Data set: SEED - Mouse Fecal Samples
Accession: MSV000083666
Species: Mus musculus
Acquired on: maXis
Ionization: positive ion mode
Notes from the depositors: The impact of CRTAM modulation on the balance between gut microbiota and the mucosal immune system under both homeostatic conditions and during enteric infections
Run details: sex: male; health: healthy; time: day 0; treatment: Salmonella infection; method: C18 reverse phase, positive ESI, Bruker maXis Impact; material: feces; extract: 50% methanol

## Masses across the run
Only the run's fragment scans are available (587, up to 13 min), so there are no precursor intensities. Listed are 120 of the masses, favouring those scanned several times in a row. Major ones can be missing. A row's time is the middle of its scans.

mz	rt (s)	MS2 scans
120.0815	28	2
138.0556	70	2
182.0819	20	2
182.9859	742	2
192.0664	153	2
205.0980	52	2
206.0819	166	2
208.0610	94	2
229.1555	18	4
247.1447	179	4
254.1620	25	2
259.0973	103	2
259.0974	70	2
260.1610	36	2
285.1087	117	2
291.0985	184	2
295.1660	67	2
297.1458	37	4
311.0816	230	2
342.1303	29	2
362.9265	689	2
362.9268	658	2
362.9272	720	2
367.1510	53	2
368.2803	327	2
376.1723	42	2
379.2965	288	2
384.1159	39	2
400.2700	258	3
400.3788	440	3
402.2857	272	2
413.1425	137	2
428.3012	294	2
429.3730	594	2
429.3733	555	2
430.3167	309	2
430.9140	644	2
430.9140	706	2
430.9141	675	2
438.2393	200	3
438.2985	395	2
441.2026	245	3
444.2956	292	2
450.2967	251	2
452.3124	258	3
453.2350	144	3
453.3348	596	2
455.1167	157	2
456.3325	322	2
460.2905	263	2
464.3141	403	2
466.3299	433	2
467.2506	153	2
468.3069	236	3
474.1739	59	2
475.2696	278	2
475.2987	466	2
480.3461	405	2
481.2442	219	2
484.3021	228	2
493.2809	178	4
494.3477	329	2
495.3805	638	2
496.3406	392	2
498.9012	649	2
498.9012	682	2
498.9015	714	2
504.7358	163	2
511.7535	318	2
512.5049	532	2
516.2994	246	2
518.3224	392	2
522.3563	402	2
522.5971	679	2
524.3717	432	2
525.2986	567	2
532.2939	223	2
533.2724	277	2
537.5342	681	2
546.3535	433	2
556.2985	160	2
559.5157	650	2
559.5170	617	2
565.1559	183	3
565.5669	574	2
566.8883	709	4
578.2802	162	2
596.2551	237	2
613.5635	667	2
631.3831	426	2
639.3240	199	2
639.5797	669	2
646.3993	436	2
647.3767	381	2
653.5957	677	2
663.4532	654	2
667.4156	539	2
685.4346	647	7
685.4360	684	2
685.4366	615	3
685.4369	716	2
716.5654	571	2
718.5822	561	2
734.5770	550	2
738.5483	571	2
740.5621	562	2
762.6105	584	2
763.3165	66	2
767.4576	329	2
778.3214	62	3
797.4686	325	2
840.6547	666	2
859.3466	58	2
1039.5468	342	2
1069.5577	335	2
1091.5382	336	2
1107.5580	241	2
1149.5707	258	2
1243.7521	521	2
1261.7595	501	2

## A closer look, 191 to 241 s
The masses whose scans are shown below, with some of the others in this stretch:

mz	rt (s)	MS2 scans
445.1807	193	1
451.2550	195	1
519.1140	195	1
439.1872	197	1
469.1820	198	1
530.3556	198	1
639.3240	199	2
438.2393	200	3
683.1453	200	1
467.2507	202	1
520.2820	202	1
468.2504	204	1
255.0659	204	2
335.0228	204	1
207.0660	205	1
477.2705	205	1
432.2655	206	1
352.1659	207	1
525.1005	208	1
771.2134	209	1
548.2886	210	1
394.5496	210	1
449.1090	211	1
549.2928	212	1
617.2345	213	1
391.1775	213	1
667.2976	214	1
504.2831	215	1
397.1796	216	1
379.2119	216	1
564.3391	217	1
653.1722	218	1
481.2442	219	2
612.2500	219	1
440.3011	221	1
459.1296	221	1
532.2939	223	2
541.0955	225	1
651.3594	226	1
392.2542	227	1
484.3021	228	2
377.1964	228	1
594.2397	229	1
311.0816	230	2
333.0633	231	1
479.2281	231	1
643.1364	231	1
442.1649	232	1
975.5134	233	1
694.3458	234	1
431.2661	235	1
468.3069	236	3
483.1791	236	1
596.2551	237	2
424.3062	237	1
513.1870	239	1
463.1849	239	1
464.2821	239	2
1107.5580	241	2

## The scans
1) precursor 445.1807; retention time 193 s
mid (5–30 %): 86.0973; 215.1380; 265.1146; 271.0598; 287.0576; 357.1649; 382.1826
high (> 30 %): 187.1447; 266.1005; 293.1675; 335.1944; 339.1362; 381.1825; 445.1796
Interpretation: Low-mass fragments fit 86.0973 C5H12N+.

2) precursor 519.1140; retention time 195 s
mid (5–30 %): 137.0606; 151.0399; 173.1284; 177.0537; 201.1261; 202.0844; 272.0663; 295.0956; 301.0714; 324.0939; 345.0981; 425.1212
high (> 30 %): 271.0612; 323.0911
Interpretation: [M+H]+ of C24H22O13; a weak lead is O=C(O)CC(=O)OCC1OC(Oc2cc(O)c3c(=O)cc(-c4ccc(O)cc4)oc3c2)C(O)C(O)C1O or something close to it.
Peaks: m/z 137.0606 C8H9O2+; m/z 151.0399 C8H7O3+; m/z 271.0612 C15H11O5+; m/z 301.0714 C16H13O6+; m/z 345.0981 C18H17O7+ (loss of C6H6O6)

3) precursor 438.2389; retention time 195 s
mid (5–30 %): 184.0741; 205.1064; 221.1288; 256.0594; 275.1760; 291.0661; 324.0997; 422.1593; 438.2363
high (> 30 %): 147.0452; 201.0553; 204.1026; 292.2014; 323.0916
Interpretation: [M+H]+ of C25H31N3O4, probably Dicoumaroyl Spermidine, O=C(C=Cc1ccc(O)cc1)NCCCCNCCCNC(=O)C=Cc1ccc(O)cc1.
Peaks: m/z 147.0452 C9H7O2+ coumaroyl acylium; m/z 201.0553 C12H9O3+; m/z 204.1026 C12H14NO2+ (*CCCNC(=O)C=Cc1ccc(O)cc1); m/z 221.1288 C12H17N2O2+ (*NCCCNC(=O)C=Cc1ccc(O)cc1); m/z 275.1760 C16H23N2O2+ (loss of C9H9NO2); m/z 324.0997 C17H14N3O4+ (loss of C8H18); m/z 438.2363 C25H32N3O4+ precursor
Chance of each structure for C25H31N3O4 [M+H]+: Dicoumaroyl Spermidine, O=C(C=Cc1ccc(O)cc1)NCCCCNCCCNC(=O)C=Cc1ccc(O)cc1, p=0.72; O=C1CC(c2ccc(O)cc2)NCCCN(C(=O)C=Cc2ccc(O)cc2)CCCCN1, p=0.07; something else, p=0.21

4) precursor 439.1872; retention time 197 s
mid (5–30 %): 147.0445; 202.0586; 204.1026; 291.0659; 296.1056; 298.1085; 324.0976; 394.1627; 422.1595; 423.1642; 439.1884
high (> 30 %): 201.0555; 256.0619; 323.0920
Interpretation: Likely formula C24H26N2O6 ([M+H]+, ion C24H27N2O6+).
Peaks: m/z 147.0445 C9H7O2+; m/z 201.0555 C12H9O3+; m/z 204.1026 C12H14NO2+; m/z 256.0619 C14H10NO4+ (loss of C10H17NO2); m/z 291.0659 C18H11O4+ (loss of C6H16N2O2); m/z 298.1085 C17H16NO4+ (loss of C7H11NO2); m/z 323.0920 C19H15O5+ (loss of C5H12N2O); m/z 439.1884 C24H27N2O6+ precursor

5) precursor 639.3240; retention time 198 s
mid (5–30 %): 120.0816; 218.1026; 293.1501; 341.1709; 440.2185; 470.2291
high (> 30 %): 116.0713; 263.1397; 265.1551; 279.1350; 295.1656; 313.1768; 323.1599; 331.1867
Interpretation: Ion formula probably C30H47N4O11+.
Peaks: m/z 116.0713 C5H10NO2+; m/z 120.0816 C8H10N+; m/z 218.1026 C9H16NO5+; m/z 263.1397 C14H19N2O3+; m/z 265.1551 C14H21N2O3+; m/z 279.1350 C14H19N2O4+; m/z 293.1501 C15H21N2O4+; m/z 295.1656 C15H23N2O4+; m/z 313.1768 C15H25N2O5+; m/z 331.1867 C15H27N2O6+; m/z 341.1709 C16H25N2O6+; m/z 440.2185 C21H32N2O8+•; m/z 470.2291 C22H34N2O9+•
Chance of each structure for C30H46N4O11 [M+H]+: CC(C)CC(NC(=O)C(NCC(=O)C(O)C(O)C(O)CO)C(C)O)C(=O)NC(Cc1ccccc1)C(=O)N1CCCC1C(=O)O (in silico), p=0.14; something else, p=0.86

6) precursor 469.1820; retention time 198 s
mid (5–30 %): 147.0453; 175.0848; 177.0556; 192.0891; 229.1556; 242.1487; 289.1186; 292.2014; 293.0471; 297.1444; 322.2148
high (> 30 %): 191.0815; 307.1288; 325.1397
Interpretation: Precursor loses C6H10O5 to 307.1288, C6H12O6 to 289.1186.

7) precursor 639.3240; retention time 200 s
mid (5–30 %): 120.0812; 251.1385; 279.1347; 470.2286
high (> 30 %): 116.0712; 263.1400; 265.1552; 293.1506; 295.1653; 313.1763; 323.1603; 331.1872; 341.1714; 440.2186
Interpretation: Ion formula probably C30H47N4O11+.
Peaks: m/z 116.0712 C5H10NO2+; m/z 120.0812 C8H10N+; m/z 263.1400 C14H19N2O3+; m/z 265.1552 C14H21N2O3+; m/z 279.1347 C14H19N2O4+; m/z 293.1506 C15H21N2O4+; m/z 295.1653 C15H23N2O4+; m/z 313.1763 C15H25N2O5+; m/z 323.1603 C16H23N2O5+; m/z 331.1872 C15H27N2O6+; m/z 341.1714 C16H25N2O6+; m/z 440.2186 C21H32N2O8+•; m/z 470.2286 C22H34N2O9+•
Chance of each structure for C30H46N4O11 [M+H]+: CC(C)CC(NC(=O)C(NCC(=O)C(O)C(O)C(O)CO)C(C)O)C(=O)NC(Cc1ccccc1)C(=O)N1CCCC1C(=O)O (in silico), p=0.14; something else, p=0.86

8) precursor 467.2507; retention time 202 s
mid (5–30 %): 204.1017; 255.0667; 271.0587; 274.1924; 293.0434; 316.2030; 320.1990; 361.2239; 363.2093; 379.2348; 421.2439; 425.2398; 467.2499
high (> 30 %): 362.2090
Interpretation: Precursor loses C2H2O to 425.2398.

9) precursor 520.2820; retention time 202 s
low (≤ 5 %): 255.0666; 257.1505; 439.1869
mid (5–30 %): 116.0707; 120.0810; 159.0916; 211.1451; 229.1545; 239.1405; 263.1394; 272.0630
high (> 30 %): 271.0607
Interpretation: Low-mass fragments fit 159.0916 C10H11N2+, 120.0810 C8H10N+, 116.0707 C5H10NO2+. Formula candidates: C30H38N3O5+, score 0.14.

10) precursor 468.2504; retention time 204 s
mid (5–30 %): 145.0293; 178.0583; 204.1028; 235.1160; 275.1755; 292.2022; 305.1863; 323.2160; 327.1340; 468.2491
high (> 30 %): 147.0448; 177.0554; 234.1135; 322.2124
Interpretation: [M+H]+ of C26H33N3O5; a weak lead is COc1cc(C=CC(=O)NCCCCN(CCCN)C(=O)C=Cc2ccc(O)cc2)ccc1O or something close to it. Likely class: Cinnamic acids and derivatives.
Peaks: m/z 145.0293 C9H5O2+; m/z 147.0448 C9H7O2+; m/z 177.0554 C10H9O3+; m/z 204.1028 C12H14NO2+; m/z 234.1135 C13H16NO3+; m/z 275.1755 C16H23N2O2+ (loss of C10H11NO3); m/z 292.2022 C16H26N3O2+ (loss of C10H8O3); m/z 305.1863 C17H25N2O3+ (loss of C9H9NO2); m/z 322.2124 C17H28N3O3+ (loss of C9H6O2); m/z 327.1340 C18H19N2O4+ (loss of C8H15NO); m/z 468.2491 C26H34N3O5+ precursor
Chance of each structure for C26H33N3O5 [M+H]+: COc1cc(C=CC(=O)NCCCCN(CCCN)C(=O)C=Cc2ccc(O)cc2)ccc1O, p=0.12; COc1cc(C=CC(=O)NCCCCNCCCNC(=O)C=Cc2ccc(O)cc2)ccc1O, p=0.11; COc1cc(C=CC(=O)N(CCCCN)CCCNC(=O)C=Cc2ccc(O)cc2)ccc1O, p=0.10; COc1cc(C=CC(=O)NCCCNCCCCNC(=O)C=Cc2ccc(O)cc2)ccc1O, p=0.05; something else, p=0.62

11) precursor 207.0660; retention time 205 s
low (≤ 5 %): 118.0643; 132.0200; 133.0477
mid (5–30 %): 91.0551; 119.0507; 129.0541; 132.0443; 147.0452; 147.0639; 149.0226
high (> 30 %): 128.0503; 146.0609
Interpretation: Probably not a sample metabolite as such: calcium adduct ion, CaC5H15N2O4+.

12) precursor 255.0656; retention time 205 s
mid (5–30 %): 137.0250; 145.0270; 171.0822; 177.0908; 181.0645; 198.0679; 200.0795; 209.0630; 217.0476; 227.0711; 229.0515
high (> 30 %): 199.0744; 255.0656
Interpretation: Likely formula C15H10O4 ([M+H]+, ion C15H11O4+).

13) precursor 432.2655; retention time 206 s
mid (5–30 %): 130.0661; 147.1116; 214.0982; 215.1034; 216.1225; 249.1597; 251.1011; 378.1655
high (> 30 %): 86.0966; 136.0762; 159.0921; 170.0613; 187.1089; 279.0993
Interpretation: Low-mass fragments fit 159.0921 C10H11N2+, 130.0661 C9H8N+, 86.0966 C5H12N+.

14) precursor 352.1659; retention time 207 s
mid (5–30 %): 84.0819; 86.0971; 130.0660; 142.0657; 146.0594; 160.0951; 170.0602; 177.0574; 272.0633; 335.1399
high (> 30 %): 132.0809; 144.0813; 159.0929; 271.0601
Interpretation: Precursor loses NH3 to 335.1399. Low-mass fragments fit 159.0929 C10H11N2+, 144.0813 C10H10N+, 142.0657 C10H8N+, 132.0809 C9H10N+, 130.0660 C9H8N+, 86.0971 C5H12N+, 84.0819 C5H10N+.

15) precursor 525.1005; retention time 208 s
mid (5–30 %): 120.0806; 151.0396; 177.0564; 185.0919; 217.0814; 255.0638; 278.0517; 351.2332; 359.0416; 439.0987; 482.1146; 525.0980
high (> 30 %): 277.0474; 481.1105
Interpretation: Precursor loses CO2 to 481.1105. Low-mass fragments fit 120.0806 C8H10N+.

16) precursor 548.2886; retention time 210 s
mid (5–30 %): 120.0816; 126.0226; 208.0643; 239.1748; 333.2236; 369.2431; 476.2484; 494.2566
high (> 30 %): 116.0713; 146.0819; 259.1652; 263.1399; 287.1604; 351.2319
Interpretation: Likely formula C26H45NO9S ([M+H]+, ion C26H46NO9S+). Likely class: Steroids and steroid derivatives.
Peaks: m/z 116.0713 C5H10NO2+; m/z 120.0816 C8H10N+; m/z 126.0226 C2H8NO3S+; m/z 146.0819 C6H12NO3+; m/z 208.0643 C7H14NO4S+; m/z 333.2236 C24H29O+; m/z 351.2319 C24H31O2+; m/z 369.2431 C24H33O3+; m/z 476.2484 C26H38NO5S+

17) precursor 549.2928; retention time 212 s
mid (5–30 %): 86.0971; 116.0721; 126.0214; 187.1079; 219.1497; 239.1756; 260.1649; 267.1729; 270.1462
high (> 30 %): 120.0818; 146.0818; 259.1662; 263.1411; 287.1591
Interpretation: Ion formula probably C26H46NO9S+. What was isolated is the M+1 isotope of that ion.

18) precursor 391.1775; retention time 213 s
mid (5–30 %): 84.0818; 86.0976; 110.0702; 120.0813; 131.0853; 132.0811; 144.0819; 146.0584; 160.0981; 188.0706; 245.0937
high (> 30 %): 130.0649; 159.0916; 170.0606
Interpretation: Likely H-trp-trp-oh, NC(Cc1c[nH]c2ccccc12)C(=O)NC(Cc1c[nH]c2ccccc12)C(=O)O or a close isomer (C22H22N4O3, [M+H]+).
Peaks: m/z 84.0818 C5H10N+; m/z 86.0976 C5H12N+; m/z 120.0813 C8H10N+; m/z 130.0649 C9H8N+; m/z 131.0853 C10H11+; m/z 132.0811 C9H10N+; m/z 144.0819 C10H10N+; m/z 159.0916 C10H11N2+; m/z 160.0981 C7H14NO3+; m/z 170.0606 C11H8NO+; m/z 188.0706 C11H10NO2+; m/z 245.0937 C13H13N2O3+ (loss of C9H10N2)

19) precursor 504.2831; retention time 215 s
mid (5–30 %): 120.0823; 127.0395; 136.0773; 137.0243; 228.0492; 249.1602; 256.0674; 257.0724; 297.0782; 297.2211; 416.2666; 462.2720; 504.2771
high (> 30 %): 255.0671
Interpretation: Low-mass fragments fit 127.0395 C6H7O3+.

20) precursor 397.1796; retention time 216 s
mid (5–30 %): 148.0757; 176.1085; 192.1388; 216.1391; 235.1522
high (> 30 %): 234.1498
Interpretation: Ion formula probably C19H29N2O5S+.
Peaks: m/z 148.0757 C9H10NO+; m/z 176.1085 C11H14NO+; m/z 192.1388 C12H18NO+; m/z 216.1391 C14H18NO+ (loss of C5H11NO4S); m/z 234.1498 C14H20NO2+ (loss of C5H9NO3S)

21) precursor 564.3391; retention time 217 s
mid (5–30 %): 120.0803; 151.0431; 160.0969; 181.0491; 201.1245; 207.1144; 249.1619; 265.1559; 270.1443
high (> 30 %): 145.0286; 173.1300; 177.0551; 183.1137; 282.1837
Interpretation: Unassigned.

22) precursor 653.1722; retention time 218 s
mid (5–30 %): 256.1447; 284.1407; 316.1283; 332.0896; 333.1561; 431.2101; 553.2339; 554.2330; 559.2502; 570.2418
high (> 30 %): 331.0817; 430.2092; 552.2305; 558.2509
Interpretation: Ion formula C29H33O17+; adduct and structure open. A better scan would help confirm this. Much of the strong signal is not assigned to this ion.

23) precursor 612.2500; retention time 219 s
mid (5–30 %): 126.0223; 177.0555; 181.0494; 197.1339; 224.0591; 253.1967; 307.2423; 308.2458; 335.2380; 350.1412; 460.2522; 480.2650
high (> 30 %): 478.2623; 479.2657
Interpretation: Likely formula C26H45NO11S2 ([M+H]+, ion C26H46NO11S2+). Likely class: Steroids and steroid derivatives.
Peaks: m/z 126.0223 C2H8NO3S+; m/z 177.0555 C10H9O3+; m/z 181.0494 C9H9O4+; m/z 197.1339 C15H17+; m/z 224.0591 C7H14NO5S+; m/z 253.1967 C19H25+; m/z 307.2423 C23H31+; m/z 335.2380 C24H31O+; m/z 460.2522 C23H40O7S+•

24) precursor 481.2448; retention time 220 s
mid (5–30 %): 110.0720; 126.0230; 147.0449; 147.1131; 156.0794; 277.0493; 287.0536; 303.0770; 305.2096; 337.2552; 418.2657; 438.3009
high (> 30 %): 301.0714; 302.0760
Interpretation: Ion formula C25H37O9+; adduct and structure open. A better scan would help confirm this. Much of the strong signal is not assigned to this ion.

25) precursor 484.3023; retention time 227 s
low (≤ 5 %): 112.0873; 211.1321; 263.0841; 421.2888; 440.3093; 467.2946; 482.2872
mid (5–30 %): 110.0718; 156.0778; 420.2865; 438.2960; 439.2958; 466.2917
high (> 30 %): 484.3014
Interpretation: Ion formula probably C24H42N3O7+. A better scan would help confirm this.
Peaks: m/z 110.0718 C5H8N3+; m/z 112.0873 C5H10N3+; m/z 156.0778 C6H10N3O2+; m/z 263.0841 C16H11N2O2+; m/z 420.2865 C23H38N3O4+ (loss of CH2O2 + H2O); m/z 438.2960 C23H40N3O5+ (loss of CH2O2); m/z 466.2917 C24H40N3O6+ (loss of H2O); m/z 484.3014 C24H42N3O7+ precursor

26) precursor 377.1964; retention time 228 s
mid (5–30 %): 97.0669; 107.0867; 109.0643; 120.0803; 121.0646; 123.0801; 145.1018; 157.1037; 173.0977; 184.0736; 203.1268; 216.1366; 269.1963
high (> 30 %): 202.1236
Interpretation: Low-mass fragments fit 145.1018 C11H13+, 107.0867 C8H11+.

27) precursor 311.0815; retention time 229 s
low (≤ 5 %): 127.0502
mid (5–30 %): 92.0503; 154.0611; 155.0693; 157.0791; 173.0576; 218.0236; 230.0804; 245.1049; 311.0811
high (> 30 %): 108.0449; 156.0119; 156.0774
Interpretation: [M+H]+ of C12H14N4O4S, probably Sulfadimethoxine, COc1cc(NS(=O)(=O)c2ccc(N)cc2)nc(OC)n1.
Peaks: m/z 92.0503 C6H6N+ (*c1ccc(N)cc1); m/z 108.0449 C6H6NO+; m/z 127.0502 C5H7N2O2+ (loss of C7H8N2O2S); m/z 154.0611 C6H8N3O2+ (*Nc1cc(OC)nc(OC)n1); m/z 156.0119 C6H6NO2S+ (*S(=O)(=O)c1ccc(N)cc1); m/z 156.0774 C6H10N3O2+ (*Nc1cc(OC)nc(OC)n1); m/z 218.0236 C6H8N3O4S+ (*S(=O)(=O)Nc1cc(OC)nc(OC)n1); m/z 245.1049 C12H13N4O2+ (loss of H2O2S); m/z 311.0811 C12H15N4O4S+ precursor
Chance of each structure for C12H14N4O4S [M+H]+: Sulfadimethoxine, COc1cc(NS(=O)(=O)c2ccc(N)cc2)nc(OC)n1, p=0.79; sulphamoprine, COc1cc(OC)nc(NS(=O)(=O)c2ccc(N)cc2)n1, p=0.09; Sulfadoxine, COc1ncnc(NS(=O)(=O)c2ccc(N)cc2)c1OC, p=0.05; something else, p=0.07

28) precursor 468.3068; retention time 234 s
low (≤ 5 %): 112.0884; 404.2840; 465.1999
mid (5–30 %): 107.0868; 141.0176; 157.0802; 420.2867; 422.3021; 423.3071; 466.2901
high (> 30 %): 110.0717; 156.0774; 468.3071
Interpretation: Likely formula C24H41N3O6 ([M+H]+, ion C24H42N3O6+). Likely class: Carboxylic acids and derivatives.
Peaks: m/z 107.0868 C8H11+; m/z 110.0717 C5H8N3+; m/z 112.0884 C5H10N3+; m/z 156.0774 C6H10N3O2+; m/z 420.2867 C23H38N3O4+ (loss of CH4O2); m/z 422.3021 C23H40N3O4+ (loss of CH2O2); m/z 468.3071 C24H42N3O6+ precursor

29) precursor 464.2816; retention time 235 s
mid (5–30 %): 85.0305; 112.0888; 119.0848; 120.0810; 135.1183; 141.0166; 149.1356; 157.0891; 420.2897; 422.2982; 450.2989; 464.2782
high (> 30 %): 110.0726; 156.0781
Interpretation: Low-mass fragments fit 120.0810 C8H10N+. Formula candidates: C29H38NO4+, score 0.39.

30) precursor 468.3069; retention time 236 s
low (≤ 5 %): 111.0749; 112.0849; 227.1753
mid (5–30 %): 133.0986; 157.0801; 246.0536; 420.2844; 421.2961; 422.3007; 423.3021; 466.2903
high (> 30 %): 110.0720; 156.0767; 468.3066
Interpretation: Ion formula probably C24H42N3O6+.
Peaks: m/z 110.0720 C5H8N3+; m/z 133.0986 C5H13N2O2+; m/z 156.0767 C6H10N3O2+; m/z 227.1753 C12H23N2O2+; m/z 246.0536 C13H10O5+•; m/z 468.3066 C24H42N3O6+ precursor

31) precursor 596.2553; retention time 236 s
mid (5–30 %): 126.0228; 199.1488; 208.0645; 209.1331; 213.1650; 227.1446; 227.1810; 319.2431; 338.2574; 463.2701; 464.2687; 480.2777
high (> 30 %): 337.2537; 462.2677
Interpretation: [M+H]+ of C26H45NO10S2; a weak lead is 3-Sulfocholyltaurine, CC(CCC(=O)NCCS(=O)(=O)O)C1CCC2C3C(O)CC4CC(OS(=O)(=O)O)CCC4(C)C3CC(O)C12C or something close to it. Likely class: Steroids and steroid derivatives.
Peaks: m/z 126.0228 C2H8NO3S+; m/z 199.1488 C15H19+; m/z 208.0645 C7H14NO4S+; m/z 209.1331 C16H17+; m/z 213.1650 C16H21+; m/z 227.1446 C16H19O+; m/z 227.1810 C17H23+; m/z 319.2431 C24H31+; m/z 337.2537 C24H33O+
Chance of each structure for C26H45NO10S2 [M+H]+: 3-Sulfocholyltaurine, CC(CCC(=O)NCCS(=O)(=O)O)C1CCC2C3C(O)CC4CC(OS(=O)(=O)O)CCC4(C)C3CC(O)C12C, p=0.40; CC(CCC(=O)NCCS(=O)(=O)O)C1CCC2C3C(OS(=O)(=O)O)CC4CC(O)CCC4(C)C3CC(O)C12C, p=0.13; CC(CCC(=O)NCCS(=O)(=O)O)C1CCC2C3C(OS(=O)(=O)O)C(O)C4CC(O)CCC4(C)C3CCC12C, p=0.06; something else, p=0.41

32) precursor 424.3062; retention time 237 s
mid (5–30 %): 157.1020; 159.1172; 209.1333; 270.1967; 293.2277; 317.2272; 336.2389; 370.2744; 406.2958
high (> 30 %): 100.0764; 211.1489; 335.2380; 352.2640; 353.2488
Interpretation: Ion formula C24H42NO5+; adduct and structure open. Likely class: Steroids and steroid derivatives.
Peaks: m/z 100.0764 C5H10NO+; m/z 157.1020 C12H13+; m/z 159.1172 C12H15+; m/z 209.1333 C16H17+; m/z 211.1489 C16H19+; m/z 293.2277 C22H29+; m/z 335.2380 C24H31O+; m/z 352.2640 C24H34NO+; m/z 353.2488 C24H33O2+; m/z 370.2744 C24H36NO2+ (loss of 3 H2O); m/z 406.2958 C24H40NO4+ (loss of H2O)
Chance of each structure: 7-Ketodeoxycholic acid, CC(CCC(=O)O)C1CCC2C3C(=O)CC4CC(O)CCC4(C)C3CC(O)C12C as [M+NH4]+, p=0.07; CC(CCC(N)=O)C1CCC2C3C(O)C(O)C4CC(O)CCC4(C)C3CC(O)C12C as [M+H]+ (in silico), p=0.06; CC(CCC(=O)O)C1CCC2C3C(CC(O)C12C)C1(C)CCC(O)CC1CC3(N)O as [M+H]+, p=0.04; something else, p=0.83

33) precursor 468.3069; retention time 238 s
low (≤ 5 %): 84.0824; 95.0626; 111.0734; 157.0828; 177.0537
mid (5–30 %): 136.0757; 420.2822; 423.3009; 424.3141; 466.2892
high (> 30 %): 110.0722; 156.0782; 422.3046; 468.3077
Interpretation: Likely formula C24H41N3O6 ([M+H]+, ion C24H42N3O6+). A better scan would help confirm this.
Peaks: m/z 110.0722 C5H8N3+; m/z 136.0757 C8H10NO+; m/z 156.0782 C6H10N3O2+; m/z 422.3046 C23H40N3O4+ (loss of CH2O2); m/z 468.3077 C24H42N3O6+ precursor

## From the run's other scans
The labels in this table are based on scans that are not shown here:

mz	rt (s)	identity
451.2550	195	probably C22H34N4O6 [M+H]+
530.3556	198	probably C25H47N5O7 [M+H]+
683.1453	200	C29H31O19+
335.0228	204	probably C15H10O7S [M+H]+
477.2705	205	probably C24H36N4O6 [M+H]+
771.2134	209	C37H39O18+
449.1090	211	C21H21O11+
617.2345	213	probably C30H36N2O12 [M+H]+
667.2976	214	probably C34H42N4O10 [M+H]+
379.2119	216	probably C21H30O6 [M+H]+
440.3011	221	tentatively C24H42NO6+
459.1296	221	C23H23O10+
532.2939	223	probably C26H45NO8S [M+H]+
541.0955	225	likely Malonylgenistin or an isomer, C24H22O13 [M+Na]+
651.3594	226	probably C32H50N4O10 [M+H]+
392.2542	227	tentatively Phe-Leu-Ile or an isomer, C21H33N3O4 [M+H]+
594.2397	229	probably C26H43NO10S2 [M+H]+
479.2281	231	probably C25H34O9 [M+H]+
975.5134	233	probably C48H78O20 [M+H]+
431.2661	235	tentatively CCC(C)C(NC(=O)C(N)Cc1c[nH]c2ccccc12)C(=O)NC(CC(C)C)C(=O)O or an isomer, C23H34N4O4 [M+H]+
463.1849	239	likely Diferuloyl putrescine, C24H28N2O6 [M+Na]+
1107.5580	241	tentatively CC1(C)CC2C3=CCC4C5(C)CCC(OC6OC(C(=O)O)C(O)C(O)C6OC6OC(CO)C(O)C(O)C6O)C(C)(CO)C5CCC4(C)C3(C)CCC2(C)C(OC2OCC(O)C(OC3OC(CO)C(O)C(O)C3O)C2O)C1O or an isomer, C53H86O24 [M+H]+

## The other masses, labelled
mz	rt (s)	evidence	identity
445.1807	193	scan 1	unknown
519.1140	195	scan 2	tentatively O=C(O)CC(=O)OCC1OC(Oc2cc(O)c3c(=O)cc(-c4ccc(O)cc4)oc3c2)C(O)C(O)C1O or an isomer, C24H22O13 [M+H]+
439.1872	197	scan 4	probably C24H26N2O6 [M+H]+
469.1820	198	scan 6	unknown
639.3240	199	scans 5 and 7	tentatively C30H47N4O11+
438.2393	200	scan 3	likely Dicoumaroyl Spermidine, C25H31N3O4 [M+H]+
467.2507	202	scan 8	unknown
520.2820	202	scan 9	unknown
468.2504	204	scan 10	tentatively COc1cc(C=CC(=O)NCCCCN(CCCN)C(=O)C=Cc2ccc(O)cc2)ccc1O or an isomer, C26H33N3O5 [M+H]+
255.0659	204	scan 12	probably C15H10O4 [M+H]+
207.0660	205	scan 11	probably a calcium adduct ion
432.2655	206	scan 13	unknown
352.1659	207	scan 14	unknown
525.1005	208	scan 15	unknown
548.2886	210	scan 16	probably C26H45NO9S [M+H]+
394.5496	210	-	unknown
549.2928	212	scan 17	perhaps an isotope peak of C26H46NO9S+
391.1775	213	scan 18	likely H-trp-trp-oh or an isomer, C22H22N4O3 [M+H]+
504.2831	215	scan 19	unknown
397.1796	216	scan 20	tentatively C19H29N2O5S+
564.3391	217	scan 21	unknown
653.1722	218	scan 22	probably C29H33O17+ (the spectrum may be mixed)
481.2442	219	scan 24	probably C25H37O9+ (the spectrum may be mixed)
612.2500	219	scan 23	probably C26H45NO11S2 [M+H]+
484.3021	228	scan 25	tentatively C24H42N3O7+
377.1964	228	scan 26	unknown
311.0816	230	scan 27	likely Sulfadimethoxine, C12H14N4O4S [M+H]+, often an added standard
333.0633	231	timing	probably [M+Na]+ of the molecule that gives 311.0816 (likely Sulfadimethoxine), often an added standard
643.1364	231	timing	probably [2M+Na]+ of the molecule that gives 311.0816 (likely Sulfadimethoxine), often an added standard
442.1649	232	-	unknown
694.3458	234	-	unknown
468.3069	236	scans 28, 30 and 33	probably C24H41N3O6 [M+H]+
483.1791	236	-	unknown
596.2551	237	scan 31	tentatively 3-Sulfocholyltaurine or an isomer, C26H45NO10S2 [M+H]+
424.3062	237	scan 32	C24H42NO5+
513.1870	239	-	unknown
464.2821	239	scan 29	unknown

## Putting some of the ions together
- At 230 s, 3 masses probably come from one molecule, likely Sulfadimethoxine (C12H14N4O4S), often an added standard: 311.0816 [M+H]+, 333.0633 [M+Na]+ and 643.1364 [2M+Na]+.